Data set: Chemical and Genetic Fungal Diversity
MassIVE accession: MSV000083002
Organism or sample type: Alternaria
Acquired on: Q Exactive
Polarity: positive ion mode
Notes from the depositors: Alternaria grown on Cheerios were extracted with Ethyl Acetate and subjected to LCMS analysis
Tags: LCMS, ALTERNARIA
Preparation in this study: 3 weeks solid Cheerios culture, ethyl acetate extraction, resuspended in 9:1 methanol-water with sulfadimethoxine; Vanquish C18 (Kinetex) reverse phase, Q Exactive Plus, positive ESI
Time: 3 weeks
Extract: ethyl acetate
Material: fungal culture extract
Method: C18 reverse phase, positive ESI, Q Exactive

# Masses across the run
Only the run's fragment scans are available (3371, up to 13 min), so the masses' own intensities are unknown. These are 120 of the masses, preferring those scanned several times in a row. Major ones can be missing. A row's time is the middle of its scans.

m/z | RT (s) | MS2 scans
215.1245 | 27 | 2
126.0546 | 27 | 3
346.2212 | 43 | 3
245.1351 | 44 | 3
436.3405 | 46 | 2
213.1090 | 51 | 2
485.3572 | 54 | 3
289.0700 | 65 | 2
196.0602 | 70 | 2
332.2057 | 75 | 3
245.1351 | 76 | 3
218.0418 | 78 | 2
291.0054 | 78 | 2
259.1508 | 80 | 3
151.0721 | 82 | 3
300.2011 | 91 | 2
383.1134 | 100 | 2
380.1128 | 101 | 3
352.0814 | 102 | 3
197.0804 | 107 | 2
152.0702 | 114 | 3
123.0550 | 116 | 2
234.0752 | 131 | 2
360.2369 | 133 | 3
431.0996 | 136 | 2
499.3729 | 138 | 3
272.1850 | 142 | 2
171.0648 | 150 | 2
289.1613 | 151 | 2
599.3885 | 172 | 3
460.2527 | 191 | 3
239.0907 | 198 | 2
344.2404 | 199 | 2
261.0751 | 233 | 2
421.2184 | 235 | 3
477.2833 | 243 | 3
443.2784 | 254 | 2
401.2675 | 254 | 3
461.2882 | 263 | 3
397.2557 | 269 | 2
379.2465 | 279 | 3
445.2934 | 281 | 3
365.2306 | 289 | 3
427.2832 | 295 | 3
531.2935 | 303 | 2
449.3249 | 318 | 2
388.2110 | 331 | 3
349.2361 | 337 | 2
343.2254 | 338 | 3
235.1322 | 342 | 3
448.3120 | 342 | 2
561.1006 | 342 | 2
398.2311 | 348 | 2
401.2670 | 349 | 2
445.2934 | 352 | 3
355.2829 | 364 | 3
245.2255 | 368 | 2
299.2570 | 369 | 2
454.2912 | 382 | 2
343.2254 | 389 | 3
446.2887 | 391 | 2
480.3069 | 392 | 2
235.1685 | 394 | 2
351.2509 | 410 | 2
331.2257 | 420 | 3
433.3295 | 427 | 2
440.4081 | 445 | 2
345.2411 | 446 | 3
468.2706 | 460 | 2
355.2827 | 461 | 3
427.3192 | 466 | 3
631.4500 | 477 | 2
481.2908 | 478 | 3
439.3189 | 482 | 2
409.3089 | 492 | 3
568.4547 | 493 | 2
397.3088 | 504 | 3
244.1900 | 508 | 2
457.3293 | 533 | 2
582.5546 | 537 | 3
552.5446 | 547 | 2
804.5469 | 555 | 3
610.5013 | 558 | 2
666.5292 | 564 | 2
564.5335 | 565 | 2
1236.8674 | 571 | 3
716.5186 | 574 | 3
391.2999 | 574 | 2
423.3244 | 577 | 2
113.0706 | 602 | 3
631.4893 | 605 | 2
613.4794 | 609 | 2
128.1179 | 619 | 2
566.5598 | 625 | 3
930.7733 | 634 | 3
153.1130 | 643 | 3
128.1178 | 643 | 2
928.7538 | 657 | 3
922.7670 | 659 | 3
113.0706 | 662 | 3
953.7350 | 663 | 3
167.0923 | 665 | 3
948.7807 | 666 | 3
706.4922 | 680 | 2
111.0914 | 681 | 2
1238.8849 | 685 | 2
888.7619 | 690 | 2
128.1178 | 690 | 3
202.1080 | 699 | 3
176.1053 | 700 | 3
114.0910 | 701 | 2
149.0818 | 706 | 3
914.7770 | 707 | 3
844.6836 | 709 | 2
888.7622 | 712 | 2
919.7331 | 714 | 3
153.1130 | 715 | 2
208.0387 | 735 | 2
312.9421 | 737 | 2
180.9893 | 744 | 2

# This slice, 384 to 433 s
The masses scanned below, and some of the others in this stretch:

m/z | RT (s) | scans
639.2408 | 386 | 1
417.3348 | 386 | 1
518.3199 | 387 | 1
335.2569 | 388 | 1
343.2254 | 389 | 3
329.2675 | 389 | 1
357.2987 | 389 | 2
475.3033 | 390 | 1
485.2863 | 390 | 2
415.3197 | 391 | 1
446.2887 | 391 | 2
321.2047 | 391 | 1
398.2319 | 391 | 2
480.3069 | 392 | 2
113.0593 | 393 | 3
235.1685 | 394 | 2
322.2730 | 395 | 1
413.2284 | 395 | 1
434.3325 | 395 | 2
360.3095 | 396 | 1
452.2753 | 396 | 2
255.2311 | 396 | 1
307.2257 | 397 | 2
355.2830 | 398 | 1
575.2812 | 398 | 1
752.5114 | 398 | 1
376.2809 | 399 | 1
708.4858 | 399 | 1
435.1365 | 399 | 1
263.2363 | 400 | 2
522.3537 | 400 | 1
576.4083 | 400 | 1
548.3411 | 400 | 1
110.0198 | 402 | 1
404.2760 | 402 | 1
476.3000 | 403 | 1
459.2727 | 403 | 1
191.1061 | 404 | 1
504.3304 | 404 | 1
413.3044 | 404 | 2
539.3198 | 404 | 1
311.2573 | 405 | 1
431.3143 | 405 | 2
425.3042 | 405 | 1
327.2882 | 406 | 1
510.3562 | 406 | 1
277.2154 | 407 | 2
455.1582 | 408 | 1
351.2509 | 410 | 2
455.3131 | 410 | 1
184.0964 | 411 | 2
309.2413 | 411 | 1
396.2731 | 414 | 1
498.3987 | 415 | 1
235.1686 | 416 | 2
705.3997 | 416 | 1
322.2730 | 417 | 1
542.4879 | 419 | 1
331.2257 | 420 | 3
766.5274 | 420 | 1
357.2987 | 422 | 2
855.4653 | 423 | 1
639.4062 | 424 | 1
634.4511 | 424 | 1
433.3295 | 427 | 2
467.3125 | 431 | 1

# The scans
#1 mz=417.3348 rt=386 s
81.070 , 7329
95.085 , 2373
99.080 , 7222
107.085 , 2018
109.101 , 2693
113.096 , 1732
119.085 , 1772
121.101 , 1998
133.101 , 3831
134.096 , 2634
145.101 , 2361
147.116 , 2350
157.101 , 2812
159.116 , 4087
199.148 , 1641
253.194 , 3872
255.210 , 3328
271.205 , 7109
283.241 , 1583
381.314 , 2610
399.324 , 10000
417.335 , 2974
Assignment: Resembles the [M+H]+ spectrum of zymosterone (CC(C)=CCCC(C)C1CCC2C3=C(CCC21C)C1(C)CCC(=O)CC1CC3, m/z 383.3308); the precursor differs by +H2O2. Ion C27H45O3+, neutral C27H44O3. The scaffold is a hypothesis.
Peak formulas, by exact mass: 417.335 precursor; 399.324 C27H43O2+ (loss of H2O); 381.314 C27H41O+ (loss of 2 H2O); 283.241 C21H31+; 271.205 C19H27O+; 255.210 C19H27+; 199.148 C15H19+; 159.116 C12H15+; 157.101 C12H13+; 147.116 C11H15+; 145.101 C11H13+; 133.101 C10H13+; 119.085 C9H11+; 109.101 C8H13+; 107.085 C8H11+; 99.080 C6H11O+; 95.085 C7H11+; 81.070 C6H9+

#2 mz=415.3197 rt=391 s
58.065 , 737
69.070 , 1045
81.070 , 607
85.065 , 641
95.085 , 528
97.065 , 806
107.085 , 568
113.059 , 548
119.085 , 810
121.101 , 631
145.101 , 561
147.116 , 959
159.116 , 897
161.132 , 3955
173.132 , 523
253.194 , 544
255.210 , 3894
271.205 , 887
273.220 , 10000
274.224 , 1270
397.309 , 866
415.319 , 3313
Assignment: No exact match. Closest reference: Tigogenin, CC1CCC2(OC1)OC1CC3C4CCC5CC(O)CCC5(C)C4CCC3(C)C1C2C ([M+H]+ 417.3363), shifted by -2.0157 (-H2). That gives C27H42O3 ([M+H]+). Treat the relationship as a lead only.
Peak formulas, by exact mass: 415.319 precursor; 273.220 C19H29O+; 271.205 C19H27O+; 255.210 C19H27+; 253.194 C19H25+; 173.132 C13H17+; 161.132 C12H17+; 159.116 C12H15+; 147.116 C11H15+; 145.101 C11H13+; 119.085 C9H11+; 107.085 C8H11+; 95.085 C7H11+; 81.070 C6H9+; 69.070 C5H9+

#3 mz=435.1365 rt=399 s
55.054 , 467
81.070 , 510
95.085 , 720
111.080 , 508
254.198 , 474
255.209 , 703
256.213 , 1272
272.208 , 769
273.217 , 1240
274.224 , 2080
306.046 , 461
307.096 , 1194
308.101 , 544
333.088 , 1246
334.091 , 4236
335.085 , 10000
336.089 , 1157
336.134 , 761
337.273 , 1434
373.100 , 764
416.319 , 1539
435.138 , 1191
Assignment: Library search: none. Formula: undetermined. Low-mass fragments fit 111.080 C7H11O+, 95.085 C7H11+, 81.070 C6H9+.

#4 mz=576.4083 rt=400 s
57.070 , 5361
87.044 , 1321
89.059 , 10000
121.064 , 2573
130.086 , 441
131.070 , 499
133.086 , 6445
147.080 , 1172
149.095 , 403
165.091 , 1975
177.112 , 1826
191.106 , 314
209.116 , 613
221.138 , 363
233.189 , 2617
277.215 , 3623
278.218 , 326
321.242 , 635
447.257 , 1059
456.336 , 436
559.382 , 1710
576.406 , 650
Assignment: [M+NH4]+ of C30H54O9; best candidate, uncertain: Anapoe-X-114, CC(C)(C)CC(C)(C)c1ccc(OCCOCCOCCOCCOCCOCCOCCOCCO)cc1.
Peak formulas, by exact mass: 576.406 precursor; 559.382 C30H55O9+ (loss of NH3); 447.257 C22H39O9+; 277.215 C18H29O2+; 233.189 C16H25O+; 209.116 C12H17O3+; 177.112 C8H17O4+; 165.091 C10H13O2+; 149.095 C10H13O+; 147.080 C10H11O+; 133.086 C6H13O3+; 131.070 C6H11O3+; 121.064 C8H9O+; 89.059 C4H9O2+; 87.044 C4H7O2+; 57.070 C4H9+
Candidates for C30H54O9 [M+NH4]+, with the chance of each: Anapoe-X-114, CC(C)(C)CC(C)(C)c1ccc(OCCOCCOCCOCCOCCOCCOCCOCCO)cc1 0.54; CCCCCCCCc1ccc(OCCOCCOCCOCCOCCOCCOCCOCCO)cc1 0.11; none of these 0.35

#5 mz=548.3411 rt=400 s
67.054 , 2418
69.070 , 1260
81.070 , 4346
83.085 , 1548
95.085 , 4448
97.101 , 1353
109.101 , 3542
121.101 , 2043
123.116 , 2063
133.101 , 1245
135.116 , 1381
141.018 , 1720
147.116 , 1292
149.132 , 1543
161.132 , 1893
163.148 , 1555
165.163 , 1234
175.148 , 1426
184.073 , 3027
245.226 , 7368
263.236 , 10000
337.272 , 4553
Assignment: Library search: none. Candidate ion formulas, none certain: C27H50NO10+, score 0.81. If right, neutral C27H46O10, [M+NH4]+. Under C27H50NO10+: fragments: 337.272 C21H37O3+, 263.236 C18H31O+, 245.226 C18H29+, 175.148 C13H19+, 165.163 C12H21+, 163.148 C12H19+, 161.132 C12H17+, 149.132 C11H17+, 147.116 C11H15+, 141.018 C6H5O4+, 135.116 C10H15+, 133.101 C10H13+, 123.116 C9H15+, 109.101 C8H13+, 97.101 C7H13+, 95.085 C7H11+, 83.085 C6H11+, 81.070 C6H9+, 69.070 C5H9+, 67.054 C5H7+.

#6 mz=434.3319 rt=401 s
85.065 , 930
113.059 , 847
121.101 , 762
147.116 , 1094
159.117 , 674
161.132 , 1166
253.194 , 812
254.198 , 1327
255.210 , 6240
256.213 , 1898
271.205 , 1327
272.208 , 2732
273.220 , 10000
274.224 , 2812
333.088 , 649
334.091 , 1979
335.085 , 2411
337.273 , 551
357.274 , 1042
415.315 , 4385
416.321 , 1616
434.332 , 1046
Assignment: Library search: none. Formula: undetermined. Low-mass fragments fit 161.132 C12H17+, 147.116 C11H15+, 113.059 C6H9O2+, 85.065 C5H9O+.

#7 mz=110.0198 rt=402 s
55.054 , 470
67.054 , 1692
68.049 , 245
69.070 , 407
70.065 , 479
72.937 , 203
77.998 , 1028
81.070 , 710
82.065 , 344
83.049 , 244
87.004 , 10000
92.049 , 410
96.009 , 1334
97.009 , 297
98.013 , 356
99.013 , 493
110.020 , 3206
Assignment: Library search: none. Formula: undetermined.

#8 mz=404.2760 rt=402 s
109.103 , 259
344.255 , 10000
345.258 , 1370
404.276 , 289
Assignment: The ion is C22H39NNaO4+. Another ion of the same compound would help confirm this.
Peak formulas, by exact mass: 404.276 precursor; 344.255 C20H35NNaO2+ (loss of C2H4O2)

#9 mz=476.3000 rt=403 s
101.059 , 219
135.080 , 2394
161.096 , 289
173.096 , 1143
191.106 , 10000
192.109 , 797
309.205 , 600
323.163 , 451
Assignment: Likely CCCCOCCOCC(O)COc1ccc(C(C)(C)c2ccc(OCC3CO3)cc2)cc1 (C27H38O6, [M+NH4]+). Likely class: Benzene and substituted derivatives.
Peak formulas, by exact mass: 309.205 C18H29O4+; 191.106 C12H15O2+; 173.096 C12H13O+; 135.080 C9H11O+
Candidates for C27H38O6 [M+NH4]+, with the chance of each: CCCCOCCOCC(O)COc1ccc(C(C)(C)c2ccc(OCC3CO3)cc2)cc1 0.78; none of these 0.22

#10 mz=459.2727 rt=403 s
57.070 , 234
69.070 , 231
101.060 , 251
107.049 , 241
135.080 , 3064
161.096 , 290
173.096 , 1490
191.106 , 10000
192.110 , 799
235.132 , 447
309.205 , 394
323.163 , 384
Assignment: Appears at about the same time as scan 9, and together they fit one molecule, C27H38O6, as [M+NH4]+ there and [M+H]+ here. Likely CCCCOCCOCC(O)COc1ccc(C(C)(C)c2ccc(OCC3CO3)cc2)cc1 (C27H38O6, [M+H]+).
Peak formulas, by exact mass: 235.132 C14H19O3+; 191.106 C12H15O2+; 173.096 C12H13O+; 135.080 C9H11O+
Candidates for C27H38O6 [M+H]+, with the chance of each: CCCCOCCOCC(O)COc1ccc(C(C)(C)c2ccc(OCC3CO3)cc2)cc1 0.71; none of these 0.29

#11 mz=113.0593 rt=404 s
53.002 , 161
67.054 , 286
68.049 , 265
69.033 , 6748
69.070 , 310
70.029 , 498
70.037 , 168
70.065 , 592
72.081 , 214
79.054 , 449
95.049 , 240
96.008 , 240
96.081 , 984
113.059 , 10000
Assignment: The ion is C6H9O2+. May be an in-source fragment.
Peak formulas, by exact mass: 113.059 precursor; 69.070 C5H9+ (loss of CO2); 69.033 C4H5O+ (loss of C2H4O); 67.054 C5H7+ (loss of CH2O2)

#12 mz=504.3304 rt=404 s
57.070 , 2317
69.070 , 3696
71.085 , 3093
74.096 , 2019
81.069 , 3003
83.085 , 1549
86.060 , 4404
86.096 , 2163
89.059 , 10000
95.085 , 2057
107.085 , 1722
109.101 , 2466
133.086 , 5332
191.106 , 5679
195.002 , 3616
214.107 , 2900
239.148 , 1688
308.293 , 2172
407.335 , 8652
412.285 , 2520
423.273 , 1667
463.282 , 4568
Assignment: Tentative composition C29H46NO6+. This scan alone may not settle the call.
Peak formulas, by exact mass: 423.273 C24H39O6+ (loss of C5H7N); 412.285 C26H38NO3+ (loss of C3H8O3); 239.148 C10H23O6+; 214.107 C10H16NO4+; 191.106 C12H15O2+; 109.101 C8H13+; 107.085 C8H11+; 95.085 C7H11+; 86.096 C5H12N+; 86.060 C4H8NO+; 83.085 C6H11+; 81.069 C6H9+; 74.096 C4H12N+; 71.085 C5H11+; 69.070 C5H9+; 57.070 C4H9+

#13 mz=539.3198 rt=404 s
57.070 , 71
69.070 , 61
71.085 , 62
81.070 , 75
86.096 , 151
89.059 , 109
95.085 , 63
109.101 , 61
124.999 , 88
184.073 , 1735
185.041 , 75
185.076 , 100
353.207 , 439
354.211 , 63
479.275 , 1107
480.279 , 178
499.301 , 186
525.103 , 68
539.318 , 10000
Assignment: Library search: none. Formula: undetermined. Low-mass fragments fit 89.059 C4H9O2+, 86.096 C5H12N+.

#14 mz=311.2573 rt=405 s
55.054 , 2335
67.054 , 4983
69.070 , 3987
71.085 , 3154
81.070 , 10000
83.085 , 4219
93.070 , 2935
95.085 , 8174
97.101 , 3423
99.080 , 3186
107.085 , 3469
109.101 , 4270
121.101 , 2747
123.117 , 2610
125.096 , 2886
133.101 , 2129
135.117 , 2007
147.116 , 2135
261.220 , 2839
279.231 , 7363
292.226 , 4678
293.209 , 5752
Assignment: The ion is C19H35O3+.
Peak formulas, by exact mass: 279.231 C18H31O2+ (loss of CH4O); 261.220 C18H29O+; 147.116 C11H15+; 135.117 C10H15+; 133.101 C10H13+; 125.096 C8H13O+; 123.117 C9H15+; 109.101 C8H13+; 107.085 C8H11+; 99.080 C6H11O+; 97.101 C7H13+; 95.085 C7H11+; 93.070 C7H9+; 83.085 C6H11+; 81.070 C6H9+; 71.085 C5H11+; 69.070 C5H9+; 67.054 C5H7+; 55.054 C4H7+

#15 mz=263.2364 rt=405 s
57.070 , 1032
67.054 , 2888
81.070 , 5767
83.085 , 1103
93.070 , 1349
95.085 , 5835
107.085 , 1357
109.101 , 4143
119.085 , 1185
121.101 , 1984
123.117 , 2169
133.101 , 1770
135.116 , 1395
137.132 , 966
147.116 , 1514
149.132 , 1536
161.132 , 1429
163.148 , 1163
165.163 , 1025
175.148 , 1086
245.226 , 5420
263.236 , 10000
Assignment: The ion is C18H31O+. Likely class: Fatty Acyls.
Peak formulas, by exact mass: 263.236 precursor; 245.226 C18H29+ (loss of H2O); 175.148 C13H19+ (loss of C5H12O); 165.163 C12H21+ (loss of C6H10O); 163.148 C12H19+; 161.132 C12H17+; 149.132 C11H17+; 147.116 C11H15+; 137.132 C10H17+; 135.116 C10H15+; 133.101 C10H13+; 123.117 C9H15+; 119.085 C9H11+; 109.101 C8H13+; 107.085 C8H11+; 95.085 C7H11+; 93.070 C7H9+; 83.085 C6H11+; 81.070 C6H9+; 67.054 C5H7+; 57.070 C4H9+

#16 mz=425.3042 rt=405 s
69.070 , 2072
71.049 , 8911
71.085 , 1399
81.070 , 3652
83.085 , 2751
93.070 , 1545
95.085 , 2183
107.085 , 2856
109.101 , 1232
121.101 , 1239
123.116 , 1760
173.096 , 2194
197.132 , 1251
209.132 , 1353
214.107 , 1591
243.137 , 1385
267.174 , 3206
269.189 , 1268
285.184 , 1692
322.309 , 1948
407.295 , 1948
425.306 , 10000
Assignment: The ion is C28H41O3+.
Peak formulas, by exact mass: 425.306 precursor; 285.184 C19H25O2+; 269.189 C19H25O+; 267.174 C19H23O+; 243.137 C16H19O2+; 209.132 C16H17+; 197.132 C15H17+; 173.096 C12H13O+; 123.116 C9H15+; 109.101 C8H13+; 107.085 C8H11+; 95.085 C7H11+; 93.070 C7H9+; 83.085 C6H11+; 81.070 C6H9+; 71.085 C5H11+; 71.049 C4H7O+; 69.070 C5H9+

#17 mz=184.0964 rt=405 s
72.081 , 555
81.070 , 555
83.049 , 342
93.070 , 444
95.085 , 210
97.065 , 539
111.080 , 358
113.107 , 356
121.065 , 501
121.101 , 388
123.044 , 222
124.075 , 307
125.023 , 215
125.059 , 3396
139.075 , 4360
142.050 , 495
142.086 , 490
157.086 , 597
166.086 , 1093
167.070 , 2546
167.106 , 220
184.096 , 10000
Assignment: C9H14NO3+; most likely C9H13NO3 as [M+H]+. No structure assigned.
Peak formulas, by exact mass: 184.096 precursor; 167.070 C9H11O3+ (loss of NH3); 166.086 C9H12NO2+ (loss of H2O); 157.086 C8H13O3+ (loss of HCN); 142.086 C7H12NO2+ (loss of C2H2O); 142.050 C6H8NO3+ (loss of C3H6); 139.075 C8H11O2+ (loss of CH3NO); 125.059 C7H9O2+ (loss of C2H5NO); 125.023 C6H5O3+ (loss of C3H9N); 124.075 C7H10NO+ (loss of C2H4O2); 123.044 C7H7O2+ (loss of C2H7NO); 121.065 C8H9O+ (loss of CH5NO2); 111.080 C7H11O+ (loss of C2H3NO2); 97.065 C6H9O+ (loss of C3H5NO2); 95.085 C7H11+ (loss of C2H3NO3); 93.070 C7H9+ (loss of C2H5NO3); 83.049 C5H7O+; 81.070 C6H9+; 72.081 C4H10N+
Candidates for C9H13NO3 [M+H]+, with the chance of each: 3-Aipta, CC(=O)C1=C(O)C(C(C)C)NC1=O 0.15; none of these 0.85

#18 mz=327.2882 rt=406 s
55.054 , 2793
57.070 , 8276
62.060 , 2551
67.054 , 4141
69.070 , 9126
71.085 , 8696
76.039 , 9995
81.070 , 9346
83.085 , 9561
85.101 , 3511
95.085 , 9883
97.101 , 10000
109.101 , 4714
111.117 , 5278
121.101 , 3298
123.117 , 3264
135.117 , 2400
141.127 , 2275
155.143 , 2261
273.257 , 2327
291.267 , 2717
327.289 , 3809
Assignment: The ion is C20H39O3+.
Peak formulas, by exact mass: 327.289 precursor; 291.267 C20H35O+ (loss of 2 H2O); 273.257 C20H33+ (loss of 3 H2O); 155.143 C10H19O+; 141.127 C9H17O+; 135.117 C10H15+; 123.117 C9H15+; 111.117 C8H15+; 109.101 C8H13+; 97.101 C7H13+; 95.085 C7H11+; 85.101 C6H13+; 83.085 C6H11+; 81.070 C6H9+; 71.085 C5H11+; 69.070 C5H9+; 67.054 C5H7+; 57.070 C4H9+; 55.054 C4H7+

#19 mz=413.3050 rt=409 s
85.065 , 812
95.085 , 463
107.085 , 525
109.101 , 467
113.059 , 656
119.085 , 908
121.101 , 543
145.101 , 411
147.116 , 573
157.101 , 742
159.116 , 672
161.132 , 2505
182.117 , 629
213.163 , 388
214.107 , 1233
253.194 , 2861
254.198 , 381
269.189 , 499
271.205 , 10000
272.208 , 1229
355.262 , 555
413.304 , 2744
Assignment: Tentative composition C27H41O3+.
Peak formulas, by exact mass: 413.304 precursor; 355.262 C24H35O2+ (loss of C3H6O); 271.205 C19H27O+; 269.189 C19H25O+; 253.194 C19H25+; 161.132 C12H17+; 159.116 C12H15+; 157.101 C12H13+; 147.116 C11H15+; 145.101 C11H13+; 119.085 C9H11+; 113.059 C6H9O2+; 109.101 C8H13+; 107.085 C8H11+; 95.085 C7H11+; 85.065 C5H9O+

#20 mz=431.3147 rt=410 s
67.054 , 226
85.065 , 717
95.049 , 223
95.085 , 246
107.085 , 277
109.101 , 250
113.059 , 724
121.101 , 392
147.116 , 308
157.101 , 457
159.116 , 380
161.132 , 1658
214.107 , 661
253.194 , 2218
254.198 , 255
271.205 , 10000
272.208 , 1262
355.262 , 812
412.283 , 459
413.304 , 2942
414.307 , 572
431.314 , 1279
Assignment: The ion is C27H43O4+. Likely class: Steroids and steroid derivatives.
Peak formulas, by exact mass: 431.314 precursor; 413.304 C27H41O3+ (loss of H2O); 355.262 C24H35O2+ (loss of C3H8O2); 271.205 C19H27O+; 253.194 C19H25+; 161.132 C12H17+; 157.101 C12H13+; 113.059 C6H9O2+; 85.065 C5H9O+

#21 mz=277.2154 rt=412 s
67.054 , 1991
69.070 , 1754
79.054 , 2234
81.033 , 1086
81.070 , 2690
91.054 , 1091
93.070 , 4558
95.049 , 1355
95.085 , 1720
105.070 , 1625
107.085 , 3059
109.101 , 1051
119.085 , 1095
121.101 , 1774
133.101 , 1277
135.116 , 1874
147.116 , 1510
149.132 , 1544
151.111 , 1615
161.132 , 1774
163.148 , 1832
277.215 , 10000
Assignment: The ion is C18H29O2+.
Peak formulas, by exact mass: 277.215 precursor; 163.148 C12H19+; 161.132 C12H17+; 151.111 C10H15O+; 149.132 C11H17+; 147.116 C11H15+; 135.116 C10H15+; 133.101 C10H13+; 119.085 C9H11+; 109.101 C8H13+; 107.085 C8H11+; 105.070 C8H9+; 95.085 C7H11+; 95.049 C6H7O+; 93.070 C7H9+; 91.054 C7H7+; 81.070 C6H9+; 81.033 C5H5O+; 79.054 C6H7+; 69.070 C5H9+; 67.054 C5H7+

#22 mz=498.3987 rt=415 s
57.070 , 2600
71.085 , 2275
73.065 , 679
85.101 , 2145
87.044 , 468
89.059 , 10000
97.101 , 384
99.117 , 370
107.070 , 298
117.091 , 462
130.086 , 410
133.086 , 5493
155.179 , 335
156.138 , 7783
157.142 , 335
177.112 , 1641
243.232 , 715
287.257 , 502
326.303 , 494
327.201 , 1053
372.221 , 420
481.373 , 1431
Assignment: The ion is C25H56NO8+. Likely class: Organooxygen compounds.
Peak formulas, by exact mass: 481.373 C25H53O8+ (loss of NH3); 327.201 C14H31O8+; 243.232 C15H31O2+; 177.112 C8H17O4+; 156.138 C9H18NO+; 133.086 C6H13O3+; 117.091 C6H13O2+; 89.059 C4H9O2+; 87.044 C4H7O2+; 85.101 C6H13+; 73.065 C4H9O+; 71.085 C5H11+; 57.070 C4H9+

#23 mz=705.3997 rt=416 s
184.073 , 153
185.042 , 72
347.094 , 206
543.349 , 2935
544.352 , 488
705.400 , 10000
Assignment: C33H62NaO14+; most likely C33H62O14 as [M+Na]+. No structure assigned. Likely class: Glycerolipids.
Peak formulas, by exact mass: 705.400 precursor; 543.349 C27H52NaO9+; 347.094 C12H20NaO10+

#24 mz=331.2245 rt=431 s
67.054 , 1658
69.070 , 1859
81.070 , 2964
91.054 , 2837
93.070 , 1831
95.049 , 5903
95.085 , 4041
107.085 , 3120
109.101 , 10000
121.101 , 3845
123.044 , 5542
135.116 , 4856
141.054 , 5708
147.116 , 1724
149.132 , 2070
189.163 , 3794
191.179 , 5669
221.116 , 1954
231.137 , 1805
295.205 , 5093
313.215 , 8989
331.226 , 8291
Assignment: C21H31O3+; most likely C21H30O3 as [M+H]+. No structure assigned.
Peak formulas, by exact mass: 331.226 precursor; 313.215 C21H29O2+ (loss of H2O); 295.205 C21H27O+ (loss of 2 H2O); 231.137 C15H19O2+; 221.116 C13H17O3+; 191.179 C14H23+; 189.163 C14H21+; 149.132 C11H17+; 147.116 C11H15+; 141.054 C7H9O3+; 135.116 C10H15+; 123.044 C7H7O2+; 109.101 C8H13+; 107.085 C8H11+; 95.085 C7H11+; 95.049 C6H7O+; 93.070 C7H9+; 91.054 C7H7+; 81.070 C6H9+; 69.070 C5H9+; 67.054 C5H7+

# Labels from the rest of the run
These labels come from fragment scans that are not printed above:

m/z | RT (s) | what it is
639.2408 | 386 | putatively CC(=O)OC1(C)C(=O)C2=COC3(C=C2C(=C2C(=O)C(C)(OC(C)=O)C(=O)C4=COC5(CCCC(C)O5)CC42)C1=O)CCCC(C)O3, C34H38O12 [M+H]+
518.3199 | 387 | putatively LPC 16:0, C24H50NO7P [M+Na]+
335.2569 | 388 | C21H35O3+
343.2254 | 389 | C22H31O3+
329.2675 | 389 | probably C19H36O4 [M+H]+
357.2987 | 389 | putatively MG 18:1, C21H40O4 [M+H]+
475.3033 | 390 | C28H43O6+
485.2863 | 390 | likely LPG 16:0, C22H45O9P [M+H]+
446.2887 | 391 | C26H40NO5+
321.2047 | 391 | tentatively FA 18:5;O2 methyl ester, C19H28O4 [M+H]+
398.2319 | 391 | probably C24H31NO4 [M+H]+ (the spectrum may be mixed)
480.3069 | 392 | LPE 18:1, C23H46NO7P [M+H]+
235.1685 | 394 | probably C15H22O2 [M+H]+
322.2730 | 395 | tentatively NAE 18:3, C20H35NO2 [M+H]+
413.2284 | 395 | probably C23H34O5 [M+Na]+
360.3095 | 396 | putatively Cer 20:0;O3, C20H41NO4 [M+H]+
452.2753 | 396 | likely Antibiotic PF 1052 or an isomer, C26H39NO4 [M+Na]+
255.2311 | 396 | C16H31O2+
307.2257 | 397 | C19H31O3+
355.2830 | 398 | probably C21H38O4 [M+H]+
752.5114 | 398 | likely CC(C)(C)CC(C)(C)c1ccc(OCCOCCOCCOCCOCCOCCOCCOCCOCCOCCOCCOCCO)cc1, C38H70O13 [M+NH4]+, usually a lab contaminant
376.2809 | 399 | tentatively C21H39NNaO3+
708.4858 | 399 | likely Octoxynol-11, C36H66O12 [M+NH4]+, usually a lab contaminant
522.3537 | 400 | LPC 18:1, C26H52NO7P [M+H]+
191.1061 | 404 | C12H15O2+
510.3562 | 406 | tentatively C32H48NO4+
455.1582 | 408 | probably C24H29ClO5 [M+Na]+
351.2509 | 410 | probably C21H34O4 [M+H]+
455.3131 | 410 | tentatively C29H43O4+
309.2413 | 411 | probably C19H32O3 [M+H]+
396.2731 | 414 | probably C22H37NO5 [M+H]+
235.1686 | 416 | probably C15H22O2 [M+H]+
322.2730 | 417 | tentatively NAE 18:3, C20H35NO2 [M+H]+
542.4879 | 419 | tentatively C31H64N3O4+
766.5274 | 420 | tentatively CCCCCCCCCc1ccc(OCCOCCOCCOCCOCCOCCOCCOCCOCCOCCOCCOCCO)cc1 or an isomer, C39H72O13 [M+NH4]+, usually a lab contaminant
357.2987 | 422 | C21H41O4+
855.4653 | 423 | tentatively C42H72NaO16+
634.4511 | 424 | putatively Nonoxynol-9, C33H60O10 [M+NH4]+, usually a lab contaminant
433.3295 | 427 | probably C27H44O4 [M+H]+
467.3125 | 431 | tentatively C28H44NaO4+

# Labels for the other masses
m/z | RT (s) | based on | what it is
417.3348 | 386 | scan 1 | probably C27H44O3 [M+H]+
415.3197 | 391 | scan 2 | probably C27H42O3 [M+H]+
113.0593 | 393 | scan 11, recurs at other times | C6H9O2+ (perhaps background, or a peak's tail)
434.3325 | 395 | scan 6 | not assigned
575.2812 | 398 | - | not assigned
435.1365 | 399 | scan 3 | not assigned
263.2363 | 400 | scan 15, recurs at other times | C18H31O+ (perhaps background, or a peak's tail)
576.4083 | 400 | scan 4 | tentatively Anapoe-X-114, C30H54O9 [M+NH4]+, usually a lab contaminant
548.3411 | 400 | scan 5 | not assigned
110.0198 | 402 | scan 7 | not assigned
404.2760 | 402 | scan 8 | probably C22H39NNaO4+
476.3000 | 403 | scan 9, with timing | probably [M+NH4]+ of the molecule that gives 459.2727 (C27H38O6), usually a lab contaminant
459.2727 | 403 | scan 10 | likely CCCCOCCOCC(O)COc1ccc(C(C)(C)c2ccc(OCC3CO3)cc2)cc1, C27H38O6 [M+H]+, usually a lab contaminant
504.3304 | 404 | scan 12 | tentatively C29H46NO6+
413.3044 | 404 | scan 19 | tentatively C27H41O3+
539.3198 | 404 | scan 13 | not assigned
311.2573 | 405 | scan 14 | C19H35O3+
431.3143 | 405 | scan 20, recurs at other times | C27H43O4+ (perhaps background, or a peak's tail)
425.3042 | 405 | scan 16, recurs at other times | C28H41O3+ (perhaps background, or a peak's tail)
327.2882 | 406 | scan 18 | C20H39O3+
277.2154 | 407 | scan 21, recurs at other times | C18H29O2+ (perhaps background, or a peak's tail)
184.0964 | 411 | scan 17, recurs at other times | probably C9H13NO3 [M+H]+ (perhaps background, or a peak's tail)
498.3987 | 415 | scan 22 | C25H56NO8+
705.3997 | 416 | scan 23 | probably C33H62O14 [M+Na]+
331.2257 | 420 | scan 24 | probably C21H30O3 [M+H]+
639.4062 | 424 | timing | probably [M+Na]+ of the molecule that gives 634.4511 (putatively Nonoxynol-9), usually a lab contaminant

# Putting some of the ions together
- At 403 s, 2 masses probably come from one molecule, likely CCCCOCCOCC(O)COc1ccc(C(C)(C)c2ccc(OCC3CO3)cc2)cc1 (C27H38O6), usually a lab contaminant: 459.2727 [M+H]+ and 476.3000 [M+NH4]+.
- At 424 s, 2 masses probably come from one molecule, putatively Nonoxynol-9 (C33H60O10), usually a lab contaminant: 634.4511 [M+NH4]+ and 639.4062 [M+Na]+.